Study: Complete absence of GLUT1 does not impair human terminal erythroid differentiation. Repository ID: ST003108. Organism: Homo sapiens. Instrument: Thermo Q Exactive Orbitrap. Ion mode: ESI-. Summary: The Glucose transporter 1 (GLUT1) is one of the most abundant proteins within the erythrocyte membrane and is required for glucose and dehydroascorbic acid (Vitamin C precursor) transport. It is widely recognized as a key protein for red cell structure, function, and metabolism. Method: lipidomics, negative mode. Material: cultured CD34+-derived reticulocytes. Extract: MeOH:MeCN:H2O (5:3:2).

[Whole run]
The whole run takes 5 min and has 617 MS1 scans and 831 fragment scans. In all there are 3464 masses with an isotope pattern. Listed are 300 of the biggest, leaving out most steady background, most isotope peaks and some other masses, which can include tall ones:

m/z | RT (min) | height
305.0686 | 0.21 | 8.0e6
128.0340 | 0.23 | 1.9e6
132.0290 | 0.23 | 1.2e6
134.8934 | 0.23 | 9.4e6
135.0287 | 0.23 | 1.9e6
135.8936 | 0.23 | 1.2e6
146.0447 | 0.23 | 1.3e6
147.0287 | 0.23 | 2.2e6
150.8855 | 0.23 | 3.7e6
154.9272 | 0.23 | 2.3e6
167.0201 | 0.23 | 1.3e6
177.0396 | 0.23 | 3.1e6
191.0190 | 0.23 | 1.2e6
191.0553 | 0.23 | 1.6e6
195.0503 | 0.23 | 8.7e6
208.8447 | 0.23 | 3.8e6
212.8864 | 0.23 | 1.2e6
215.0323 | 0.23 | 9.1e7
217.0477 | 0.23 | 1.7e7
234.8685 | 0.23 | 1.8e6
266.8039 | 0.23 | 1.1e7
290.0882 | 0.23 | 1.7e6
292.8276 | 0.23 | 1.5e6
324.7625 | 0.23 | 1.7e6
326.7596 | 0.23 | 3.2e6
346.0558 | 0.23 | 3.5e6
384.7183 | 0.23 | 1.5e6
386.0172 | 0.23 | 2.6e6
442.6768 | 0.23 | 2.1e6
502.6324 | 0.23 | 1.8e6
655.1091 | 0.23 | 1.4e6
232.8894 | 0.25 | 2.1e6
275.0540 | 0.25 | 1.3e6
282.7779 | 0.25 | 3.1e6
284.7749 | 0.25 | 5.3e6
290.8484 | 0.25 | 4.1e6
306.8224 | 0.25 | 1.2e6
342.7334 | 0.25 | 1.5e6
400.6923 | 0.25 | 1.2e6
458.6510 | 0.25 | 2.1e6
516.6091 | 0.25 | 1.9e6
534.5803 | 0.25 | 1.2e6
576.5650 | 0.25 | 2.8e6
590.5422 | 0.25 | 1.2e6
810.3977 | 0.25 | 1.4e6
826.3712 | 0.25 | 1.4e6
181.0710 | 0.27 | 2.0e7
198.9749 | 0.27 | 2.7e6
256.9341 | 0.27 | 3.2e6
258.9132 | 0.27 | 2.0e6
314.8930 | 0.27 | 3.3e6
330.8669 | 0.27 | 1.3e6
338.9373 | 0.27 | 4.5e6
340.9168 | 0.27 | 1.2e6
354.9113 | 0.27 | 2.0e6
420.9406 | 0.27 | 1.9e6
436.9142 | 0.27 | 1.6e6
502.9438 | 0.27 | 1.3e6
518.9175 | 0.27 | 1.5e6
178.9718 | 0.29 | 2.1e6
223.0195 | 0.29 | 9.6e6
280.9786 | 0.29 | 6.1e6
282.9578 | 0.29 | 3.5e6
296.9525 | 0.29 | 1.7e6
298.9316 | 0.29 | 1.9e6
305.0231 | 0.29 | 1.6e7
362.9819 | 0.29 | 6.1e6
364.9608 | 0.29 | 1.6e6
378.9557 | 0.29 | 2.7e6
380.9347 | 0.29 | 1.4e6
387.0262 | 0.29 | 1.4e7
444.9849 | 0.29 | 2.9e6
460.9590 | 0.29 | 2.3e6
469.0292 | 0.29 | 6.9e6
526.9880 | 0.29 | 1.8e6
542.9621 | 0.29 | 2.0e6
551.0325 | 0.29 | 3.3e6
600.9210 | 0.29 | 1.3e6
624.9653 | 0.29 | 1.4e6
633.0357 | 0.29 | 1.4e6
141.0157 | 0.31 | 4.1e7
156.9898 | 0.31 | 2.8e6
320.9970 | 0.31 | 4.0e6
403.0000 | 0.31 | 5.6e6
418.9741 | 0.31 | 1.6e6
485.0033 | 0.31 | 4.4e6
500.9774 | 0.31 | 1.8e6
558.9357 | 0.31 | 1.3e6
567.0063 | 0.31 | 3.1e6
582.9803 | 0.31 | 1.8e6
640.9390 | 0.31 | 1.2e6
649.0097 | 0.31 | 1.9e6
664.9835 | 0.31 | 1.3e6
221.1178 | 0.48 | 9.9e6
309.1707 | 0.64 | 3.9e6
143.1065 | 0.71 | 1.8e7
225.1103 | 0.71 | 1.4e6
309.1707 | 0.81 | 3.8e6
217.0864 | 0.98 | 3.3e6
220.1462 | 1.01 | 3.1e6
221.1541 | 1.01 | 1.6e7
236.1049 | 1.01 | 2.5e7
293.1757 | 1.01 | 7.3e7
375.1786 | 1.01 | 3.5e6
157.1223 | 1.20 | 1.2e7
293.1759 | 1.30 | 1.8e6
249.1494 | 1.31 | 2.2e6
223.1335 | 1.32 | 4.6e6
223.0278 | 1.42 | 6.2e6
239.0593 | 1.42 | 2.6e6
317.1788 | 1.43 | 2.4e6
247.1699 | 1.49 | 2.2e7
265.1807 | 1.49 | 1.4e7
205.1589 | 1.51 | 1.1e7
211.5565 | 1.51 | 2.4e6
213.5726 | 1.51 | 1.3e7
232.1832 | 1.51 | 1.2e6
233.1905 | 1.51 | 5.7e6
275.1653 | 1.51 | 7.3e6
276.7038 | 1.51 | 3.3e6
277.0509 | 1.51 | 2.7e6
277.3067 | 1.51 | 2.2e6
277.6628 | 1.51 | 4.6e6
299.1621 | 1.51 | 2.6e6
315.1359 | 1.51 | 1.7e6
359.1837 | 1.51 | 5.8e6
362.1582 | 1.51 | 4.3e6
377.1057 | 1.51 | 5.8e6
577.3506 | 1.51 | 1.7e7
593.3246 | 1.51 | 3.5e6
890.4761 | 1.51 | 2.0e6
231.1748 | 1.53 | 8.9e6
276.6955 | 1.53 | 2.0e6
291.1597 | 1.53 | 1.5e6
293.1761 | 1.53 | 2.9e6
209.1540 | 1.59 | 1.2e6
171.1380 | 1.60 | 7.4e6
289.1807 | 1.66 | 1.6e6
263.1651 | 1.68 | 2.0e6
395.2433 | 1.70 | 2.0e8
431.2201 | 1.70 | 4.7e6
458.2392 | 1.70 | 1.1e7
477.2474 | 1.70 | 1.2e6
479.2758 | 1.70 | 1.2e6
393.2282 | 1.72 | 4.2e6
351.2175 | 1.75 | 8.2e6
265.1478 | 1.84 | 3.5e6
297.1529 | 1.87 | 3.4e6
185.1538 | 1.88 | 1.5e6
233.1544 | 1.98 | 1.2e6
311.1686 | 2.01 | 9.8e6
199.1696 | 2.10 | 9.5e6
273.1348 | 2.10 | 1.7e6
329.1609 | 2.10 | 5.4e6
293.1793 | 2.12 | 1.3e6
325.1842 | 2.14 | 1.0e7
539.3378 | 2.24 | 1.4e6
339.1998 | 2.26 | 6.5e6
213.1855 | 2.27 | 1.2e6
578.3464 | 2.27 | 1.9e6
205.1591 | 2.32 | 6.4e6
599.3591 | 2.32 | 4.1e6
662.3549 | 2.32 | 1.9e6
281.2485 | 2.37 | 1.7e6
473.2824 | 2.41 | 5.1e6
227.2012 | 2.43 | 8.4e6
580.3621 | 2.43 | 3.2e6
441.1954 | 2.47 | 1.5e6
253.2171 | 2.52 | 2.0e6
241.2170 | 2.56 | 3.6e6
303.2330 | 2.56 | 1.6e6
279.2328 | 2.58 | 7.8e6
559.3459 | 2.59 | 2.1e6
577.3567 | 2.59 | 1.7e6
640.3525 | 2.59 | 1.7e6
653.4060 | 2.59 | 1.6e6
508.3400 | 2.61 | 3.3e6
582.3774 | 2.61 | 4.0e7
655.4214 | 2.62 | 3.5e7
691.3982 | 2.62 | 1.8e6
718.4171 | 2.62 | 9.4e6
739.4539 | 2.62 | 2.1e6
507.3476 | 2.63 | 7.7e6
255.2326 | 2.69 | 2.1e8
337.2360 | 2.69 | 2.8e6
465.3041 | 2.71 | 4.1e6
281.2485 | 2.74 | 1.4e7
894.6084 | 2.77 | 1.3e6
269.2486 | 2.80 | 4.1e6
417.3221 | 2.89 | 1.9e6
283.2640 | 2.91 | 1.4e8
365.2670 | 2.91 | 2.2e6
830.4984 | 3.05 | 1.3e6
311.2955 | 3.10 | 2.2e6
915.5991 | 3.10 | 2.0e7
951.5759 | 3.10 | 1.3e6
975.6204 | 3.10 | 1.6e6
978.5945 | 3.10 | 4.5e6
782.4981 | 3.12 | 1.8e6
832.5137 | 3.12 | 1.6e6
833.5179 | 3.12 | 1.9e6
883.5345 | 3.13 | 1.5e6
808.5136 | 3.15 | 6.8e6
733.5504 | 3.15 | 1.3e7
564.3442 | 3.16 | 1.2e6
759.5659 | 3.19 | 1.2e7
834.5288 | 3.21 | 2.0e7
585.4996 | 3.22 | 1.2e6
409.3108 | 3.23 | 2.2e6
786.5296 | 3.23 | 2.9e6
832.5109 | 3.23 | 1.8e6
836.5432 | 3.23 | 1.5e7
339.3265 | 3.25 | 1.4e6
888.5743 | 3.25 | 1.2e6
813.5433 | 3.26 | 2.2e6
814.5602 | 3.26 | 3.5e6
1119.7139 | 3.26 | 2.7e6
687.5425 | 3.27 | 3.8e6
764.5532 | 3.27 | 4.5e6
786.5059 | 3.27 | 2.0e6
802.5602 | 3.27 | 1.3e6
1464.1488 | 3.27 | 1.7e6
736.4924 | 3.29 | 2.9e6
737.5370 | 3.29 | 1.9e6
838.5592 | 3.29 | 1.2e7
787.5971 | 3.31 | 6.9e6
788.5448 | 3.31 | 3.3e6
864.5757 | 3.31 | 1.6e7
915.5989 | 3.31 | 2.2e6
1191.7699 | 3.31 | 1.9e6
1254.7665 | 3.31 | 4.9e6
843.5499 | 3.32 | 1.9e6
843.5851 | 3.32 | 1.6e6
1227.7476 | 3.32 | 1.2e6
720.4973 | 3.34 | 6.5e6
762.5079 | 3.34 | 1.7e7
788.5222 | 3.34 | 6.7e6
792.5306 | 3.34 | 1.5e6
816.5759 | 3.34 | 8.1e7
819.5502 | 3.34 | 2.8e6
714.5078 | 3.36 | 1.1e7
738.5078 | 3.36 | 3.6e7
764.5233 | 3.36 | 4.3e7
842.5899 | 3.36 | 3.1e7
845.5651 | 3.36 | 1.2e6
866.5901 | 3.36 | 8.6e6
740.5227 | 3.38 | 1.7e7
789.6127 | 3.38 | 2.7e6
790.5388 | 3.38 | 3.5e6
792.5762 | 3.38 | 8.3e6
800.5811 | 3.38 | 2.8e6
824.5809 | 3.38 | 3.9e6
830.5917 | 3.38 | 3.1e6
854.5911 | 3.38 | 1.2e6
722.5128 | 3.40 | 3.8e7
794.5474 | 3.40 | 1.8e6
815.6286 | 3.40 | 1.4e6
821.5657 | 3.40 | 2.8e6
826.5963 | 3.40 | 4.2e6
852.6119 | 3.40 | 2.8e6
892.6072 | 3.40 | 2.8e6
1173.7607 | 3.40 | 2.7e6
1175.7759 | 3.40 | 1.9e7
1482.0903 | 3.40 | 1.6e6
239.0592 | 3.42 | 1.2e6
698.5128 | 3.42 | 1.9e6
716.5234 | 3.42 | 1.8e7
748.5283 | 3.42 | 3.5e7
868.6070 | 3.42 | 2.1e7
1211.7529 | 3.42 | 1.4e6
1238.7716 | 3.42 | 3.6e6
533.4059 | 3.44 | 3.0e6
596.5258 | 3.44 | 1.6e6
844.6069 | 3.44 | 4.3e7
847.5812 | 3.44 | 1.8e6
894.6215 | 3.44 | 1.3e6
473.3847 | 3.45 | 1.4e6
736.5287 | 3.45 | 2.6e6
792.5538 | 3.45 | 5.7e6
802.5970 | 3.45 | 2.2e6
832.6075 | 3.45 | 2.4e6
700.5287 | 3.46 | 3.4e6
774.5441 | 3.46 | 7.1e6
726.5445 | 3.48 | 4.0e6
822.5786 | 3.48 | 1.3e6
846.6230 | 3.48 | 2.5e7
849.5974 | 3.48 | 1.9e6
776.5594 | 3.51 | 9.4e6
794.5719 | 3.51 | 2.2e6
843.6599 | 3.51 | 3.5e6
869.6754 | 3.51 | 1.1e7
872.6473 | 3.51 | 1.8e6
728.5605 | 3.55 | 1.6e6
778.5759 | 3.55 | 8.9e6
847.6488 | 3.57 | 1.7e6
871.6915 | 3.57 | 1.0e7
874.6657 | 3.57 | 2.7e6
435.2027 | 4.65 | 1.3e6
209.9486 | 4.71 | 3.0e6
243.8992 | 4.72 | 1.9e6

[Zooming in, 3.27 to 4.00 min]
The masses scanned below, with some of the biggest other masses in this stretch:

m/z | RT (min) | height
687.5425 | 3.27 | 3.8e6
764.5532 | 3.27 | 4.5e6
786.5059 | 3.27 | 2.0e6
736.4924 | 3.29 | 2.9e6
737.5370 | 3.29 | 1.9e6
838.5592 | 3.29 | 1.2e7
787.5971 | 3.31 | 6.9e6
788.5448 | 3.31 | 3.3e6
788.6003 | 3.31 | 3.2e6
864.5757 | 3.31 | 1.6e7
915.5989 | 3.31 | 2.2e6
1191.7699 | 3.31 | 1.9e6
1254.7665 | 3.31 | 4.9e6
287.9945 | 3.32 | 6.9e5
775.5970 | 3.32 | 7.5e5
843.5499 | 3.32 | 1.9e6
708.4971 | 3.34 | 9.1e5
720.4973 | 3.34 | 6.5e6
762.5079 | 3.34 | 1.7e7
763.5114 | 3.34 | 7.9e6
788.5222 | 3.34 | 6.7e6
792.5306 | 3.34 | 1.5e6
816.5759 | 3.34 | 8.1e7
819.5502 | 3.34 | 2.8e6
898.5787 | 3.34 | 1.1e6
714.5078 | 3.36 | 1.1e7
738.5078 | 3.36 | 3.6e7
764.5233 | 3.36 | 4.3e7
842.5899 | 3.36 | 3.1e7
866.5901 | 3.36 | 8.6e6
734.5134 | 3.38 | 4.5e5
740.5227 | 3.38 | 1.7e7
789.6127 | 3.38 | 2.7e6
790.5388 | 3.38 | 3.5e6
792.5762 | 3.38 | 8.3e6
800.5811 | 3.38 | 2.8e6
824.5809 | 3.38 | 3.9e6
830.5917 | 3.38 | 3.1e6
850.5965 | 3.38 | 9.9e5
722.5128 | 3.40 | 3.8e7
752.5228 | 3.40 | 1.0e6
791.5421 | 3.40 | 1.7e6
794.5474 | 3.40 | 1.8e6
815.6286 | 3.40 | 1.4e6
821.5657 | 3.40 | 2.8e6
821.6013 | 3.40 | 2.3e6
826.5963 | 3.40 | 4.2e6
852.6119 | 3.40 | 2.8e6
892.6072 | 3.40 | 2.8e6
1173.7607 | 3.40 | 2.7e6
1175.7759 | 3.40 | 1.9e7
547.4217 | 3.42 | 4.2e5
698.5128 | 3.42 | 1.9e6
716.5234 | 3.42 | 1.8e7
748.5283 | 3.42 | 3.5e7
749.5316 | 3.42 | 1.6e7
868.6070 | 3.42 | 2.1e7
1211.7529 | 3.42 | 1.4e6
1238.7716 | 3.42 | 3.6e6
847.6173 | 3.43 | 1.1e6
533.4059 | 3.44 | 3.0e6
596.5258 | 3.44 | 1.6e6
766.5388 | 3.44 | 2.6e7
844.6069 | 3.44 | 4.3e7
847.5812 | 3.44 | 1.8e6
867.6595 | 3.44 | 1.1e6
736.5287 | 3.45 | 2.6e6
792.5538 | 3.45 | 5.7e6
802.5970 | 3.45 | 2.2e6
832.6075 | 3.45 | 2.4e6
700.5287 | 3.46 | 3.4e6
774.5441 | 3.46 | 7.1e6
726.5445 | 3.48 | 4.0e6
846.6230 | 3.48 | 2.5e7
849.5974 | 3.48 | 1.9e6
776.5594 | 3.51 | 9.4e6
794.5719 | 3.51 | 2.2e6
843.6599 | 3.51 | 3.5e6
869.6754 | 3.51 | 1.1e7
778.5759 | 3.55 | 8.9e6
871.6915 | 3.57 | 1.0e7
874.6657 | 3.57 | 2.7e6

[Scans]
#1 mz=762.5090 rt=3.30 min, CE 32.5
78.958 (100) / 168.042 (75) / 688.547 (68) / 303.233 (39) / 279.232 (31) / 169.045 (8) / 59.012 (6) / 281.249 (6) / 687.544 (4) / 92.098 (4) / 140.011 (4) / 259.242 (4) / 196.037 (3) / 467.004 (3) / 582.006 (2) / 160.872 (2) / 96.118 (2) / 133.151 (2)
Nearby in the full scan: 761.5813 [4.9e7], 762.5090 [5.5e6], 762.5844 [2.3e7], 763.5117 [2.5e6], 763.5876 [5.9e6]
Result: Ion formula probably C43H73NO8P-. Some main peaks are unassigned, so the spectrum may be mixed. The spectrum may be mixed.

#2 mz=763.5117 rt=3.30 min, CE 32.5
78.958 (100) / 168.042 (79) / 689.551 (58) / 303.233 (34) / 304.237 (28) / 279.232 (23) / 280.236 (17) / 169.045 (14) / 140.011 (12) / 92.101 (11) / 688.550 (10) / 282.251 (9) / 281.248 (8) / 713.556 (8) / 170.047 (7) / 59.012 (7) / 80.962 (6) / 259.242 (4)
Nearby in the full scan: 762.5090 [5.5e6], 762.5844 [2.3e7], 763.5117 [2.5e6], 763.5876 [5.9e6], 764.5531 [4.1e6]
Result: Ion formula probably C43H73NO8P-. What was isolated is the M+1 isotope of that ion. The spectrum may be mixed.

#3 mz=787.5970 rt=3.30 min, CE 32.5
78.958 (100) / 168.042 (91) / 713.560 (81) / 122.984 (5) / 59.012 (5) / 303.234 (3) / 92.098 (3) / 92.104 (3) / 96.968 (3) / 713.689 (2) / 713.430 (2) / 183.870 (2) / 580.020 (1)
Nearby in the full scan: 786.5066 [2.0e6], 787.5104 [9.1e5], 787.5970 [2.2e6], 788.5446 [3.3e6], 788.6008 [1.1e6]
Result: Ion formula probably C43H84N2O8P-. The call may need more than this one scan.

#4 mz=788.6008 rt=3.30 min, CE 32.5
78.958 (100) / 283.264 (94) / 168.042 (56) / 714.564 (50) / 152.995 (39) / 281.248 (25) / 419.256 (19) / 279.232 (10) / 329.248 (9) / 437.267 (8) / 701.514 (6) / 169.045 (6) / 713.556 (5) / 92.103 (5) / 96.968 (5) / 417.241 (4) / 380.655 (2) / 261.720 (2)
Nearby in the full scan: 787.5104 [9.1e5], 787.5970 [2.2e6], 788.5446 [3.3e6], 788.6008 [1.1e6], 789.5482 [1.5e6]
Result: Ion formula C43H84N2O8P-; adduct and structure open. Confidence 0.98. Class: Sphingolipids. What was isolated is the M+1 isotope of that ion. The spectrum may be mixed.

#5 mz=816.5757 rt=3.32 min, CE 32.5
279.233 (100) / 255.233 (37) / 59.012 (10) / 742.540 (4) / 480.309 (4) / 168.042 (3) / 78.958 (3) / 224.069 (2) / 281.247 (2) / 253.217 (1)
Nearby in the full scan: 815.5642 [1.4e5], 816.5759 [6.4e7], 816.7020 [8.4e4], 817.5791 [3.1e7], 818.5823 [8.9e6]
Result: Fragments are those of a phosphatidylcholine. Mass fits PC 16:0_18:2, C42H80NO8P, as [M+CH3COO]-.
Assigned peaks:
  255.233: C16H31O2-
  279.233: C18H31O2-

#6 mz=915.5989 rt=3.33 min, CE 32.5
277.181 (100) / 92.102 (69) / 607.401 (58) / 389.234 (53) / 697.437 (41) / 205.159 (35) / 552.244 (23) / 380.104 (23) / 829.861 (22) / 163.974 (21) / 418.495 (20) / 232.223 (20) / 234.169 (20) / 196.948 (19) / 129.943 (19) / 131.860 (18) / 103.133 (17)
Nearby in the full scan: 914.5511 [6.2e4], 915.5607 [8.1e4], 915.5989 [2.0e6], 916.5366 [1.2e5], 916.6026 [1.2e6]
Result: Ion formula C56H83O10-; adduct and structure open. This scan alone may not settle the call.

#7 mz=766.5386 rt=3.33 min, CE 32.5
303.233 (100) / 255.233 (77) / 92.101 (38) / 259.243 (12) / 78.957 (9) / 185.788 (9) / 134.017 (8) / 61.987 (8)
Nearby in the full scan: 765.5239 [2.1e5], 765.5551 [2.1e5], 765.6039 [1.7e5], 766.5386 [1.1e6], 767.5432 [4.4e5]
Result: C43H77NO8P-; most likely C43H78NO8P as [M-H]-. No structure assigned. Confidence 0.96. Class: Glycerophospholipids.
Assigned peaks:
  255.233: C16H31O2-
  303.233: C20H31O2-
Chance of each structure for C43H78NO8P [M-H]-:
  CCCCCC=CCC=CCC=CCC=CCCCC(=O)OC(COC(=O)CCCCCCCCCCCCCCC)COP(=O)(O)OCCN(C)C (17%)
  CCC=CCC=CCC=CCC=CCCCCCCC(=O)OCC(COP(=O)(O)OCCN(C)C)OC(=O)CCCCCCCCCCCCCCC (6%)
  not listed (77%)

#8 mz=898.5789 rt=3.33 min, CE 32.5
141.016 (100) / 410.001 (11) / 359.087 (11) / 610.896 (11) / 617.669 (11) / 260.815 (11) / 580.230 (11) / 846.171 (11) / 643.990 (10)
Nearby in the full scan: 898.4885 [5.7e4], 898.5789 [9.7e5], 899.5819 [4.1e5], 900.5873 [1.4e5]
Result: Ion formula probably C48H85NO12P-. This ion alone may not settle the call. Some main peaks are unassigned, so the spectrum may be mixed.

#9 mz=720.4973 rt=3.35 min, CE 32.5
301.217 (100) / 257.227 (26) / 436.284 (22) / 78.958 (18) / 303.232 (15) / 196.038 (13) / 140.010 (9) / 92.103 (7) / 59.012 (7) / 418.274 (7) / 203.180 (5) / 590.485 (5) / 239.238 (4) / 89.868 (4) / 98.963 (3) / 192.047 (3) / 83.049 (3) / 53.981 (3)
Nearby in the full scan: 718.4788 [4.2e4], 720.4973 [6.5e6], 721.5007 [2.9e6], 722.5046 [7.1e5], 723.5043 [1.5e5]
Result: Tentatively the lipid PE O-36:6 (C41H72NO7P, [M-H]-). Confidence 0.51.
Assigned peaks:
  196.038: C5H11NO5P-
  203.180: C15H23-
  239.238: C16H31O-
  257.227: C19H29-
  303.232: C20H31O2-

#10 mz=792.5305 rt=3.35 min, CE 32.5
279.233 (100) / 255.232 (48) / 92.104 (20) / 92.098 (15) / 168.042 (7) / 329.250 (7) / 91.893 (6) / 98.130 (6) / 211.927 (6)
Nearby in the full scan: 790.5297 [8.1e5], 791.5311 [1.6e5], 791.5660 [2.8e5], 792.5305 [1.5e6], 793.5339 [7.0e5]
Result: Comes out with scan 5, and the two masses fit one molecule, C42H80NO8P, as [M+CH3COO]- there and [M+Cl]- here. Tentatively the lipid PC 34:2 (C42H80NO8P, [M+Cl]-). Confidence 0.50.
Assigned peaks:
  255.232: C16H31O2-
  279.233: C18H31O2-

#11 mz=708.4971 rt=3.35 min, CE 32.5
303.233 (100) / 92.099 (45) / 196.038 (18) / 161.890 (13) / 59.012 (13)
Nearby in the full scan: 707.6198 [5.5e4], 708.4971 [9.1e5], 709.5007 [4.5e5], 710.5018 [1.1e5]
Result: Ion formula probably C40H71NO7P-.
Assigned peaks:
  196.038: C5H11NO5P-
  303.233: C20H31O2-

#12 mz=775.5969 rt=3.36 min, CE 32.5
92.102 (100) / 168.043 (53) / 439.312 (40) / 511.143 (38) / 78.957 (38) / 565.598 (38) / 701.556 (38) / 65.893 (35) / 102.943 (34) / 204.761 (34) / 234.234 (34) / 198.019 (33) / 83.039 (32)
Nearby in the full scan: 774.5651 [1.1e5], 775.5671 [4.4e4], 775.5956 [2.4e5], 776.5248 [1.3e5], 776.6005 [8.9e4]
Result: Ion formula probably C42H84N2O8P-. Some main peaks are unassigned, so the spectrum may be mixed.

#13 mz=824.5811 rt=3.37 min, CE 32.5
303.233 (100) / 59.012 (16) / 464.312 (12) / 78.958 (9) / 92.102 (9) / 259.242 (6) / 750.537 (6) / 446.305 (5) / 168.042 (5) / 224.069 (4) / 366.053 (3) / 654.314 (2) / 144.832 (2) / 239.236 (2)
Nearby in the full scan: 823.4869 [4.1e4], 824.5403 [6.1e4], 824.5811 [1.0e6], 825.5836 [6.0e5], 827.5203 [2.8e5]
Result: Tentatively the lipid PC O-36:5 (C44H80NO7P, [M+CH3COO]-). Confidence 0.56.
Assigned peaks:
  168.042: C4H11NO4P-
  259.242: C19H31-
  303.233: C20H31O2-
  446.305: C30H40NO2-
  464.312: C23H47NO6P-

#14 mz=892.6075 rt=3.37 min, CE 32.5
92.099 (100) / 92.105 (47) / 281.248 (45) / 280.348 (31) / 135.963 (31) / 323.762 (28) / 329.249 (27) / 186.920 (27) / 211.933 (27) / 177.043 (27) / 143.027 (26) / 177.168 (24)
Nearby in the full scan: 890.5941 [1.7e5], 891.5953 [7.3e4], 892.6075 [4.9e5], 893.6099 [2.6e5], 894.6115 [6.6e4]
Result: Ion formula probably C50H87NO10P-. This scan alone may not settle the call. Some main peaks are unassigned, so the spectrum may be mixed.

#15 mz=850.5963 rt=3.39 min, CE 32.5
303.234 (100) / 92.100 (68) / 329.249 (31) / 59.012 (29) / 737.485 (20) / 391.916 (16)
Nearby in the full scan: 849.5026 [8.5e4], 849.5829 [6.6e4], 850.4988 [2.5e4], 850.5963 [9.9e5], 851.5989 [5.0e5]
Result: Ion formula probably C46H86NNaO9P-. This ion alone may not settle the call.

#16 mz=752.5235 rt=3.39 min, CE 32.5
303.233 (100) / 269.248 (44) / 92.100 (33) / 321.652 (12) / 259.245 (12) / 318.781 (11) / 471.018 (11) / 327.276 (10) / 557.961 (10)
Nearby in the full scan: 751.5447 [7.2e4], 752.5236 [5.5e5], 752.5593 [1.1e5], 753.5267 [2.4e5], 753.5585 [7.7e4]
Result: C42H75NO8P-; most likely C42H76NO8P as [M-H]-. No structure assigned. Confidence 0.93. Class: Glycerophospholipids. This scan alone may not settle the call.
Assigned peaks:
  269.248: C17H33O2-
  303.233: C20H31O2-

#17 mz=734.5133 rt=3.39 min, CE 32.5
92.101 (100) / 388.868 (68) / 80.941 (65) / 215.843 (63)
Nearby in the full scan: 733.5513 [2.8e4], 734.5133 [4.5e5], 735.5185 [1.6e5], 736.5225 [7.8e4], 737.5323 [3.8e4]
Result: Ion formula C42H73NO7P-; adduct and structure open. This ion alone may not settle the call. Some main peaks are unassigned, so the spectrum may be mixed.

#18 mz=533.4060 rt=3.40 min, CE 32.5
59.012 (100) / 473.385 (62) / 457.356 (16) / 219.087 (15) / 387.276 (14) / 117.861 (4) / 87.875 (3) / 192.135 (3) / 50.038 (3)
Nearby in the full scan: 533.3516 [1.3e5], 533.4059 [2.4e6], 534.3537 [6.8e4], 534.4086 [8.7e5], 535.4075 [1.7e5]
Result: Tentative formulas, best first: C30H53N4O4-, score 0.10. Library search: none.

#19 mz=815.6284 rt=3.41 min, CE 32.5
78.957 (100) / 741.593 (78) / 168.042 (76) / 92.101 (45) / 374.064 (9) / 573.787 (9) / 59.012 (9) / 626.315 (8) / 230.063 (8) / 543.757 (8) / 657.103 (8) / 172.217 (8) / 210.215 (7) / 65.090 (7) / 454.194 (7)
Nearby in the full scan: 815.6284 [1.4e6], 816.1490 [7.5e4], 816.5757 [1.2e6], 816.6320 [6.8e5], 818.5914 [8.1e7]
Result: Ion formula C45H88N2O8P-; adduct and structure open. This scan alone may not settle the call.

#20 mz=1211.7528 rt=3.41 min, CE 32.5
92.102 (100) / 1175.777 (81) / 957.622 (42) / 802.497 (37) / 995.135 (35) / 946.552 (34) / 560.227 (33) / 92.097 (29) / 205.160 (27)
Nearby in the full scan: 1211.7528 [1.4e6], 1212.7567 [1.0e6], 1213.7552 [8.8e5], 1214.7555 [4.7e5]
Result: Ion formula C73H108ClO12-; adduct and structure open. Confidence 0.98. Class: Carboxylic acids and derivatives. This ion alone may not settle the call.
Assigned peaks:
  205.160: C14H21O-
  802.497: C43H75ClO11-•
  946.552: C60H79ClO7-•
  1175.777: C73H107O12- (HCl lost)

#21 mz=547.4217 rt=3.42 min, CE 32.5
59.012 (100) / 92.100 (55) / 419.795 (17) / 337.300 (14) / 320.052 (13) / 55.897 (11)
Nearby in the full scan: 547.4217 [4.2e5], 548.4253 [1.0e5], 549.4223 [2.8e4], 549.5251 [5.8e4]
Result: Ion formula probably C30H59O8-. This scan alone may not settle the call. Some main peaks are unassigned, so the spectrum may be mixed.

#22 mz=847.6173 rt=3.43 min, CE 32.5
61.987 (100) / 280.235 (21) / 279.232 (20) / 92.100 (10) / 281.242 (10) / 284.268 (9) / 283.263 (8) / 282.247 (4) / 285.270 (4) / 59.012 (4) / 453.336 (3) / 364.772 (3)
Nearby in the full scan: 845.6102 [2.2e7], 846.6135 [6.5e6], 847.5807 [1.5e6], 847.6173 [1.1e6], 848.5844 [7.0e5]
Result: Ion formula probably C45H88N2O10P-. This ion alone may not settle the call. Some main peaks are unassigned, so the spectrum may be mixed. The spectrum may be mixed.

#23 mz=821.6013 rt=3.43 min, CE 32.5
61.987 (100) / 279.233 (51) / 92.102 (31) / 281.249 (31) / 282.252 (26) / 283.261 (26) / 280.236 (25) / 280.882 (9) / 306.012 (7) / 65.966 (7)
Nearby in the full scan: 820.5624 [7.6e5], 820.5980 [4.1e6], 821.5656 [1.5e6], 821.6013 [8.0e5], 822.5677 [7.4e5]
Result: Ion formula probably C43H86N2O10P-. This ion alone may not settle the call. Some main peaks are unassigned, so the spectrum may be mixed. The spectrum may be mixed.

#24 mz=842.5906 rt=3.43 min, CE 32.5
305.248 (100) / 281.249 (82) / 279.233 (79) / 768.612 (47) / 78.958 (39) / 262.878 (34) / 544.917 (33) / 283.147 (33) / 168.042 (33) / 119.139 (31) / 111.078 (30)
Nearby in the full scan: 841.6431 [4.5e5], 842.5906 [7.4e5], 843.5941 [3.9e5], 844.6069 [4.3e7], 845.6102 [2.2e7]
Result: Ion formula probably C46H85NO10P-.
Assigned peaks:
  78.958: O3P-
  168.042: C4H11NO4P-
  279.233: C18H31O2-
  283.147: C15H24O3P-
  305.248: C20H33O2-

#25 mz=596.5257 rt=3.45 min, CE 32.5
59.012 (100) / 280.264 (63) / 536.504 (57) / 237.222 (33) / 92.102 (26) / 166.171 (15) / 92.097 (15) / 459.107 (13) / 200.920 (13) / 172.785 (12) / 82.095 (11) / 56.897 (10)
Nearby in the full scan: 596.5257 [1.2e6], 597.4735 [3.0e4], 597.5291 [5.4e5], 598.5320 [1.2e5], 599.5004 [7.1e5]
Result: Ion formula C36H70NO5-; adduct and structure open. This scan alone may not settle the call. Some main peaks are unassigned, so the spectrum may be mixed.

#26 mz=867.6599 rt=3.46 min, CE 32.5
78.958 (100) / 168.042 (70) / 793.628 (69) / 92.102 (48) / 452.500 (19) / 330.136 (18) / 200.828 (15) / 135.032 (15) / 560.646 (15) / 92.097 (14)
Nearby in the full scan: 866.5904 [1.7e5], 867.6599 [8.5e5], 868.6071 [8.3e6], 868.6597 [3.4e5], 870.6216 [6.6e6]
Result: Ion formula C49H92N2O8P-; adduct and structure open.

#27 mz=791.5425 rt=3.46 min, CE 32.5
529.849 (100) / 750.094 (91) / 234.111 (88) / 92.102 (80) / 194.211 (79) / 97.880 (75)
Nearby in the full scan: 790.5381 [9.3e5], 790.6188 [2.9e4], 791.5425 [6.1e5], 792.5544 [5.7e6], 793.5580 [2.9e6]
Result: Ion formula probably C45H77NO8P-. What was isolated is the M+1 isotope of that ion.

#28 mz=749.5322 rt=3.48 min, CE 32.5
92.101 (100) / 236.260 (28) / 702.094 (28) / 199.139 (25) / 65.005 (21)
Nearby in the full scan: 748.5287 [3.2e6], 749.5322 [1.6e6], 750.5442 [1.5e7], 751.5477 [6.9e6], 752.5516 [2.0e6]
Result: Ion formula probably C43H75NO7P-. What was isolated is the M+1 isotope of that ion.

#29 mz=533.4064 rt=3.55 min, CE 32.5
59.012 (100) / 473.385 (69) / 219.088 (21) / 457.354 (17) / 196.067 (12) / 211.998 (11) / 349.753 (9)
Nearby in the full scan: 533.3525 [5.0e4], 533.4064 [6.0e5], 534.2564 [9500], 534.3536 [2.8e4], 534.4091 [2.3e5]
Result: Tentative formulas, best first: C30H53N4O4-, score 0.12. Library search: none.

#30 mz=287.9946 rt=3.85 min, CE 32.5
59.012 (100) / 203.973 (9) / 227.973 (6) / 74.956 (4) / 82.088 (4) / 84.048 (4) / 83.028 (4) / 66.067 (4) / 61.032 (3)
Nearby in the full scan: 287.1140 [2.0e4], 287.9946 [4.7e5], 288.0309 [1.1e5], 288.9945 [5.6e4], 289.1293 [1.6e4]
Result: Tentative formulas, best first: C8H8N3O5P2-, score 0.25; C10H8Cl2N3O3-, score 0.16. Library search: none.

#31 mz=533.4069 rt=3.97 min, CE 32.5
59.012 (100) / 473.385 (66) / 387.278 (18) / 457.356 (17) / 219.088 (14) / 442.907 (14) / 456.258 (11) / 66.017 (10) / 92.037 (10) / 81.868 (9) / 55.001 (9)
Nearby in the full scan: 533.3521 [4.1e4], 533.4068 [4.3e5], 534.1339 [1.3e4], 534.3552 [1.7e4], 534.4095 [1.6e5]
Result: Ion formula probably C30H53N4O4-. This scan alone may not settle the call. Confidence 0.81.
Assigned peaks:
  92.037: C5H4N2-•
  219.088: C10H11N4O2-
  457.356: C29H47NO3-•
  473.385: C28H49N4O2- (C2H4O2 lost)

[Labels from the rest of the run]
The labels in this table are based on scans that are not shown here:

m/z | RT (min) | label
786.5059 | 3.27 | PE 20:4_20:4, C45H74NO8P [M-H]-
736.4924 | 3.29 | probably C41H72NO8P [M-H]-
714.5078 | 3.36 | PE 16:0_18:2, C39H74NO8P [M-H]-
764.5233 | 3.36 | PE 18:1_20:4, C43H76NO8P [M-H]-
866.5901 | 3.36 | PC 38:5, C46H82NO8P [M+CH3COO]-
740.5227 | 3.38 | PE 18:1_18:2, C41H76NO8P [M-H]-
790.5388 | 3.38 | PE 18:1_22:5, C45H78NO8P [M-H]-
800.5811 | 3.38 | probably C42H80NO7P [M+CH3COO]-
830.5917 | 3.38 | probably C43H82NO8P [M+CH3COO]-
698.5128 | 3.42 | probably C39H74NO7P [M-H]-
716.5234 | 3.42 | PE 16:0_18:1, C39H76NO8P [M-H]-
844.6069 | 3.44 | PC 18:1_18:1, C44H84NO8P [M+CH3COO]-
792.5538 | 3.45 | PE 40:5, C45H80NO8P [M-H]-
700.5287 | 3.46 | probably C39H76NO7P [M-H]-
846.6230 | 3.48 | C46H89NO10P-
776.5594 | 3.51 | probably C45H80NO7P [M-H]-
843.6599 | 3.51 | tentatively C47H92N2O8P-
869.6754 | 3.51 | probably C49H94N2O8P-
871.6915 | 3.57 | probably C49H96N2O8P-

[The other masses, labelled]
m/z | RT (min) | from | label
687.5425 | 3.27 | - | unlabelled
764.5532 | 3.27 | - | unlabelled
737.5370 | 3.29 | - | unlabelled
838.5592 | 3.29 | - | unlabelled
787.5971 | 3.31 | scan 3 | tentatively C43H84N2O8P-
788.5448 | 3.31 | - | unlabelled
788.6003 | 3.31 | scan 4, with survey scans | probably an isotope peak of 787.5971
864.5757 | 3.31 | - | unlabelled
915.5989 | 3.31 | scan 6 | probably C56H83O10-
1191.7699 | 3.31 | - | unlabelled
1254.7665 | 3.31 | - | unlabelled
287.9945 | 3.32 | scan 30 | unlabelled
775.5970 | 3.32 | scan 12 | tentatively C42H84N2O8P- (the spectrum may be mixed)
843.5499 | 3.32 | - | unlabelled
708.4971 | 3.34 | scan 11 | tentatively C40H71NO7P-
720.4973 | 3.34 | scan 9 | tentatively PE O-36:6, C41H72NO7P [M-H]-
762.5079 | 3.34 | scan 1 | tentatively C43H73NO8P- (the spectrum may be mixed)
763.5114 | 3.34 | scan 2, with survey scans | probably an isotope peak of 762.5079
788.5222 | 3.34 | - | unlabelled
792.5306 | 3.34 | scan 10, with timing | probably [M+Cl]- of the molecule that gives 816.5759 (PC 16:0_18:2)
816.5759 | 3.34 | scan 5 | PC 16:0_18:2, C42H80NO8P [M+CH3COO]-
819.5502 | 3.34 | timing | probably [M+NO3]- of the molecule that gives 816.5759 (PC 16:0_18:2)
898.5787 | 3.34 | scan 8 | tentatively C48H85NO12P- (the spectrum may be mixed)
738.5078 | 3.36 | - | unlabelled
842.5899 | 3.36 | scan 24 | tentatively C46H85NO10P-
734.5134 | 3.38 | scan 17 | probably C42H73NO7P- (the spectrum may be mixed)
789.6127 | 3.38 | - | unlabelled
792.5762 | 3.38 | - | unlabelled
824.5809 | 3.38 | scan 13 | tentatively PC O-36:5, C44H80NO7P [M+CH3COO]-
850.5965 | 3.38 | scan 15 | tentatively C46H86NNaO9P-
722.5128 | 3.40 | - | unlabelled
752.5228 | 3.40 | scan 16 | probably C42H76NO8P [M-H]-
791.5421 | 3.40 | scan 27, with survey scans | probably an isotope peak of 790.5388
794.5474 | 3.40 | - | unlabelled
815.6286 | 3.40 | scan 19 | probably C45H88N2O8P-
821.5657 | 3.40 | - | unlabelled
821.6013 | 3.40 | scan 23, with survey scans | probably an isotope peak of 818.5914, and not the ion that its scan alone suggests
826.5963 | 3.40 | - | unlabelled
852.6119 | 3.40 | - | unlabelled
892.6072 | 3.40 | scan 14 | tentatively C50H87NO10P- (the spectrum may be mixed)
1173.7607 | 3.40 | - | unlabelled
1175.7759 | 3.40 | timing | probably [M-H]- of the molecule that gives 1211.7529 (C73H108O12)
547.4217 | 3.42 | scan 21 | tentatively C30H59O8- (the spectrum may be mixed)
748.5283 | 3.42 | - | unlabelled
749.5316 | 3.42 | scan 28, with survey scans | probably an isotope peak of 748.5283
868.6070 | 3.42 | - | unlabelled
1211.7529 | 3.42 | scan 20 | probably C73H108ClO12-, which with 1175.7759 and 1238.7716 fits [M+Cl]- of C73H108O12
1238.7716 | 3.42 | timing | probably [M+NO3]- of the molecule that gives 1211.7529 (C73H108O12)
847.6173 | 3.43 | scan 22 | tentatively C45H88N2O10P- (the spectrum may be mixed)
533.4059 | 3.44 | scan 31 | tentatively C30H53N4O4-
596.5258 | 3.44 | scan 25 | probably C36H70NO5- (the spectrum may be mixed)
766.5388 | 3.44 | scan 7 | probably C43H78NO8P [M-H]-
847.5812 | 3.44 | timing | probably [M+NO3]- of the molecule that gives 844.6069 (PC 18:1_18:1)
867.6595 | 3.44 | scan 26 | probably C49H92N2O8P-
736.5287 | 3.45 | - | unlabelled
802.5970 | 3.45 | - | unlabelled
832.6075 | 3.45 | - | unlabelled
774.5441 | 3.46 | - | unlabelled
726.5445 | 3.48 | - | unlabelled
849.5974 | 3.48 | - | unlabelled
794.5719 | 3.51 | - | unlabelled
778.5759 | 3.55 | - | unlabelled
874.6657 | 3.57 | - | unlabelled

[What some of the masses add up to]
- At 3.34 min, 3 masses probably come from one molecule, PC 16:0_18:2 (C42H80NO8P): 816.5759 [M+CH3COO]-, 792.5306 [M+Cl]- and 819.5502 [M+NO3]-.
- At 3.42 min, 3 masses probably come from one molecule, C73H108O12: 1211.7529 [M+Cl]-, 1175.7759 [M-H]- and 1238.7716 [M+NO3]-.
- At 3.44 min, 2 masses probably come from one molecule, PC 18:1_18:1 (C44H84NO8P): 844.6069 [M+CH3COO]- and 847.5812 [M+NO3]-.